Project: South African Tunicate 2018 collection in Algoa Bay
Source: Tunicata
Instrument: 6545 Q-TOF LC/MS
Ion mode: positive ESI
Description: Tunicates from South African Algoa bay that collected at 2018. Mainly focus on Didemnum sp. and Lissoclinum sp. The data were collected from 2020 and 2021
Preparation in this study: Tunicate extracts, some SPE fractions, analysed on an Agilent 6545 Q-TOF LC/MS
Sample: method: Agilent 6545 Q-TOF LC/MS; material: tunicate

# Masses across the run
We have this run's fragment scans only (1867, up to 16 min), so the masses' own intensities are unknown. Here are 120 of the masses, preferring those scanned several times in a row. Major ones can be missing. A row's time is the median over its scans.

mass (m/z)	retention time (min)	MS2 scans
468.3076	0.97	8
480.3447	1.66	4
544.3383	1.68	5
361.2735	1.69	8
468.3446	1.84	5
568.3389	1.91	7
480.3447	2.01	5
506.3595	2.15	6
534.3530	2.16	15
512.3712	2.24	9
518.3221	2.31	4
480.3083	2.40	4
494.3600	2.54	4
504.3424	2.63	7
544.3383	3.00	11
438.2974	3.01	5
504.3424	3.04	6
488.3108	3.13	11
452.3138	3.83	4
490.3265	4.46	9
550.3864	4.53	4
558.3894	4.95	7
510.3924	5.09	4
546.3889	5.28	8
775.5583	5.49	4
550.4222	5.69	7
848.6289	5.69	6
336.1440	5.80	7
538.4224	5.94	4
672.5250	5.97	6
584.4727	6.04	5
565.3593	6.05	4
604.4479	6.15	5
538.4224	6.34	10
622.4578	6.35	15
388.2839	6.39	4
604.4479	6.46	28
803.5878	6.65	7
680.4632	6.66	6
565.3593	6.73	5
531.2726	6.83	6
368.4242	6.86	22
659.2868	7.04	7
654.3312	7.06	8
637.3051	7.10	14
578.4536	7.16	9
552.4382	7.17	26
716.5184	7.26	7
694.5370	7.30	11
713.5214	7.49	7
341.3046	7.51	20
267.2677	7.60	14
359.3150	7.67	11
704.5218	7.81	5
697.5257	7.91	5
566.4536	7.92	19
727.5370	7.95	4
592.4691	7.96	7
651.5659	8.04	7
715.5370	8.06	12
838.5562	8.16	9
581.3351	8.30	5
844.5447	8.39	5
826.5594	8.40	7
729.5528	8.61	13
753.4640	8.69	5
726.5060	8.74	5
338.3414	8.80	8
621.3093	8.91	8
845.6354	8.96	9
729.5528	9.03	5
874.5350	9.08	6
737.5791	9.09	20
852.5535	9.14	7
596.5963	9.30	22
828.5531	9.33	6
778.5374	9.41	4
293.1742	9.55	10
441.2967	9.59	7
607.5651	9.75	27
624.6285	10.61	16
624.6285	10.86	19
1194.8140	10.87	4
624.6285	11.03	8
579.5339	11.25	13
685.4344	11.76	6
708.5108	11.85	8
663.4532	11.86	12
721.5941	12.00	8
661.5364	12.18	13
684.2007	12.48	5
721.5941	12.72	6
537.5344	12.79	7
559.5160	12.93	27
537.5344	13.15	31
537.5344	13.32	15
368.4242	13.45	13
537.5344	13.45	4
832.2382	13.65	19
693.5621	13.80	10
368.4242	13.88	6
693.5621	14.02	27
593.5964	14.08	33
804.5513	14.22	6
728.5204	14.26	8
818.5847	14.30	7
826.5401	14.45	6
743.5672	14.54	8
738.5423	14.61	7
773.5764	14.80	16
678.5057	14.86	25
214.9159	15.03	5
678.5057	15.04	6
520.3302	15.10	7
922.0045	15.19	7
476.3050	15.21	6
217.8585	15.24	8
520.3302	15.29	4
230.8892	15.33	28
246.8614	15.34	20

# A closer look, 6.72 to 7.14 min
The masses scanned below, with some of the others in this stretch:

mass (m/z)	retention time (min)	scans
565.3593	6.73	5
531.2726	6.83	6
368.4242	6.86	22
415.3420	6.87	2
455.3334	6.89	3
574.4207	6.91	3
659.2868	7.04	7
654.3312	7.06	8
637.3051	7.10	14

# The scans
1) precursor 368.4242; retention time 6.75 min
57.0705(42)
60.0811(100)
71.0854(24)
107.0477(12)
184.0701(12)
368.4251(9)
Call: Likely formula C25H54N ([M]+, ion C25H54N+). Class: Organonitrogen compounds.
Structure candidates for C25H54N [M]+, most likely first: docosyl(trimethyl)azanium, CCCCCCCCCCCCCCCCCCCCCC[N+](C)(C)C 63%; none of these 37%
Peak formulas, by exact mass: m/z 57.0705 C4H9+; m/z 60.0811 C3H10N+; m/z 71.0854 C5H11+; m/z 368.4251 precursor

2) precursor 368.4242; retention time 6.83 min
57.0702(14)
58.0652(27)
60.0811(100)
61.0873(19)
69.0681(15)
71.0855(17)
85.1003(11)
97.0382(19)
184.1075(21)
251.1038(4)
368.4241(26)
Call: Likely formula C25H54N ([M]+, ion C25H54N+).
Structure candidates for C25H54N [M]+, most likely first: docosyl(trimethyl)azanium, CCCCCCCCCCCCCCCCCCCCCC[N+](C)(C)C 61%; none of these 39%
Peak formulas, by exact mass: m/z 57.0702 C4H9+; m/z 58.0652 C3H8N+; m/z 60.0811 C3H10N+; m/z 71.0855 C5H11+; m/z 85.1003 C6H13+; m/z 368.4241 precursor

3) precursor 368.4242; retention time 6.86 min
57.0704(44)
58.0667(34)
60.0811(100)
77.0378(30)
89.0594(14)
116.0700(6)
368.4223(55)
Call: Likely formula C25H54N ([M]+, ion C25H54N+). Class: Organonitrogen compounds.
Structure candidates for C25H54N [M]+, most likely first: docosyl(trimethyl)azanium, CCCCCCCCCCCCCCCCCCCCCC[N+](C)(C)C 62%; none of these 38%
Peak formulas, by exact mass: m/z 57.0704 C4H9+; m/z 60.0811 C3H10N+; m/z 368.4223 precursor

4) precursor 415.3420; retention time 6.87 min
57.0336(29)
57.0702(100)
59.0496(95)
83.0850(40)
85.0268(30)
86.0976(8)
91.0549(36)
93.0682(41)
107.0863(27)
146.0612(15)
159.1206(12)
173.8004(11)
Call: Best ion formula, uncertain: C24H47O5+.
Peak formulas, by exact mass: m/z 57.0336 C3H5O+; m/z 57.0702 C4H9+; m/z 59.0496 C3H7O+; m/z 83.0850 C6H11+; m/z 91.0549 C7H7+; m/z 107.0863 C8H11+

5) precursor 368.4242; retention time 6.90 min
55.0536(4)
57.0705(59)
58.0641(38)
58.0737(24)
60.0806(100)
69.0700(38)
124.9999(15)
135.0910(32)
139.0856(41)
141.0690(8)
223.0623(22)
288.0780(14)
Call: Composition C25H54N+; not identified further. Class: Organonitrogen compounds.
Peak formulas, by exact mass: m/z 57.0705 C4H9+; m/z 58.0641 C3H8N+; m/z 60.0806 C3H10N+; m/z 69.0700 C5H9+

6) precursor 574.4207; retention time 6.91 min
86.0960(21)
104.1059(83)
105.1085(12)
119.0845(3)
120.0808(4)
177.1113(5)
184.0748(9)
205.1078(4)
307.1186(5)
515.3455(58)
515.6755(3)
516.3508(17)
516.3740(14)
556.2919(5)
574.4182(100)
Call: A weak lead: LPC O-21:0, C29H62NO6P, [M+Na]+.
Peak formulas, by exact mass: m/z 86.0960 C5H12N+; m/z 104.1059 C5H14NO+; m/z 120.0808 C8H10N+; m/z 515.3455 C26H53NaO6P+ loss of C3H9N; m/z 574.4182 precursor

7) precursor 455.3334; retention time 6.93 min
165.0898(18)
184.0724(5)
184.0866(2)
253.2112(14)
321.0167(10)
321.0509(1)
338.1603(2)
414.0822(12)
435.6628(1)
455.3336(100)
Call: Best ion formula, uncertain: C24H48NaO6+. A better scan would help confirm this.

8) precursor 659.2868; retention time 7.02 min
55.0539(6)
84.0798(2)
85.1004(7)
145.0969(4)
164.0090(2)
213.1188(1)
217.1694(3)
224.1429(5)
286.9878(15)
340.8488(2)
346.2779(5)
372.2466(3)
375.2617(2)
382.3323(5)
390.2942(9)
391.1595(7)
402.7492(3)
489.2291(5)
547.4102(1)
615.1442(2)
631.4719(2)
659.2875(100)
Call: Small ions: 145.0969 C6H13N2O2+, 85.1004 C6H13+, 84.0798 C5H10N+, 55.0539 C4H7+. No formula scored well. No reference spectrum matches.

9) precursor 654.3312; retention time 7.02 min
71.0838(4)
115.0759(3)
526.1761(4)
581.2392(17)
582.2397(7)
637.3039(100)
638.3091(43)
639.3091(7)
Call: Best ion formula, uncertain: C33H54NO8P2+. A better scan would help confirm this.
Structure candidates for C33H50O8P2 [M+NH4]+, most likely first: CC(C)(C)c1ccc(OP2(=O)OCC3(CO2)COP(=O)(Oc2ccc(C(C)(C)C)cc2C(C)(C)C)OC3)c(C(C)(C)C)c1 26%; none of these 74%
Peak formulas, by exact mass: m/z 581.2392 C29H43O8P2+ loss of C4H11N; m/z 637.3039 C33H51O8P2+ loss of NH3

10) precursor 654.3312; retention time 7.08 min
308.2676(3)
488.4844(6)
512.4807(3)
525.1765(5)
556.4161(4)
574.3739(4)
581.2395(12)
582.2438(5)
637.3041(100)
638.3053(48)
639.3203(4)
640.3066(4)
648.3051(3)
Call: Likely formula C33H50O8P2 ([M+NH4]+, ion C33H54NO8P2+). A better scan would help confirm this.
Structure candidates for C33H50O8P2 [M+NH4]+, most likely first: CC(C)(C)c1ccc(OP2(=O)OCC3(CO2)COP(=O)(Oc2ccc(C(C)(C)C)cc2C(C)(C)C)OC3)c(C(C)(C)C)c1 29%; none of these 71%
Peak formulas, by exact mass: m/z 525.1765 C25H35O8P2+ loss of C8H19N; m/z 581.2395 C29H43O8P2+ loss of C4H11N; m/z 637.3041 C33H51O8P2+ loss of NH3

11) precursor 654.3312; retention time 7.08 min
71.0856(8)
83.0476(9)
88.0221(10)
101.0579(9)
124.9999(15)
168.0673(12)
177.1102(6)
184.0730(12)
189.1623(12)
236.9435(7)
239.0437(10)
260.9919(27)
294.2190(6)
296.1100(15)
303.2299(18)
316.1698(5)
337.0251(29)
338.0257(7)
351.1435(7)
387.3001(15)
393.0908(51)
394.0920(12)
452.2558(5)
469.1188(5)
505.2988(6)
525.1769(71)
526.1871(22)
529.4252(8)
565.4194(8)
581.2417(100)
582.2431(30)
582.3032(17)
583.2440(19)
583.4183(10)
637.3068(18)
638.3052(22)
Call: Best ion formula, uncertain: C23H49N7NaO13+. Another ion of the same compound would help confirm this.

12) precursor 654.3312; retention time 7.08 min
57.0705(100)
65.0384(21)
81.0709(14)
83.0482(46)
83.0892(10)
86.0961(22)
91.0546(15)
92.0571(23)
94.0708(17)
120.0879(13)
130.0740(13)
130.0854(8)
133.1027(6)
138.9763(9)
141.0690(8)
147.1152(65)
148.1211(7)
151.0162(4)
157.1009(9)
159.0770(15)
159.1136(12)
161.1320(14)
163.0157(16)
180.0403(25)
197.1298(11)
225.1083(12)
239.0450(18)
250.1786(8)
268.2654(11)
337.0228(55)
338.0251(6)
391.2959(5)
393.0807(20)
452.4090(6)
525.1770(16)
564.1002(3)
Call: Small ions: 161.1320 C12H17+, 157.1009 C12H13+, 141.0690 C11H9+, 91.0546 C7H7+, 86.0961 C5H12N+, 65.0384 C5H5+, 57.0705 C4H9+. Often a marker: 91.0546 (benzyl or tropylium); isomers are possible. No formula scored well. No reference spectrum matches.

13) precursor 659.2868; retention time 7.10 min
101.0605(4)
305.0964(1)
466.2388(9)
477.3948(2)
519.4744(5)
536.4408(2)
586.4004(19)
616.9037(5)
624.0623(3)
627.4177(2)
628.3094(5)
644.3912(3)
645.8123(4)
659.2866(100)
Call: Appears at about the same time as scan 10, and together they fit one molecule, C33H50O8P2, as [M+NH4]+ there and [M+Na]+ here. That would make the ion C33H50NaO8P2+.

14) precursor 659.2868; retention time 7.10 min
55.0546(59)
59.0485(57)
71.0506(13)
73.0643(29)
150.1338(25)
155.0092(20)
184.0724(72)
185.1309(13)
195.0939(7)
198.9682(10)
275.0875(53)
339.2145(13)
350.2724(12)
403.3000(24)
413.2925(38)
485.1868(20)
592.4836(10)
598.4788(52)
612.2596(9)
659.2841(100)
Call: Elutes with scan 10, and the two masses fit one molecule, C33H50O8P2, as [M+NH4]+ there and [M+Na]+ here. Going by this scan only: Small ions: 59.0485 C3H7O+, 55.0546 C4H7+. No formula scored well. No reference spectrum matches.

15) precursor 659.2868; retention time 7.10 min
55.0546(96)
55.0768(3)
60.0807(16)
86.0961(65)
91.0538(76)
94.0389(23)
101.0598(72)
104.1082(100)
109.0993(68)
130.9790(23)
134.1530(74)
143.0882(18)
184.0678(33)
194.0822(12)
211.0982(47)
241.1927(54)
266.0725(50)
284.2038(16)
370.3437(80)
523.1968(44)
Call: Elutes with scan 10, and together they fit one molecule, C33H50O8P2, as [M+NH4]+ there and [M+Na]+ here. From this scan alone: Small ions: 101.0598 C5H9O2+, 94.0389 C4H4N3+, 91.0538 C7H7+, 86.0961 C5H12N+, 60.0807 C3H10N+, 55.0546 C4H7+. Often a marker: 91.0538 (benzyl or tropylium), 86.0961 (leucine or isoleucine immonium); isomers are possible. No formula scored well. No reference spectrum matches.

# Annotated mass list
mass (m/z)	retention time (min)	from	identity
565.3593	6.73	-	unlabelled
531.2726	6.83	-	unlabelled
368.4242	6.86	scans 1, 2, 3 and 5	probably C25H54N [M]+
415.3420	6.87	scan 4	tentatively C24H47O5+
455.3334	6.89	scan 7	tentatively C24H48NaO6+
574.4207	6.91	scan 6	tentatively LPC O-21:0, C29H62NO6P [M+Na]+
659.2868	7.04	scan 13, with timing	probably [M+Na]+ of the molecule that gives 654.3312 (C33H50O8P2)
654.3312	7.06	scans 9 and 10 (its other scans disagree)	probably C33H50O8P2 [M+NH4]+
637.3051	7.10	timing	probably [M+H]+ of the molecule that gives 654.3312 (C33H50O8P2)

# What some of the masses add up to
- At 7.06 min, 3 masses probably come from one molecule, C33H50O8P2: 654.3312 [M+NH4]+, 637.3051 [M+H]+ and 659.2868 [M+Na]+.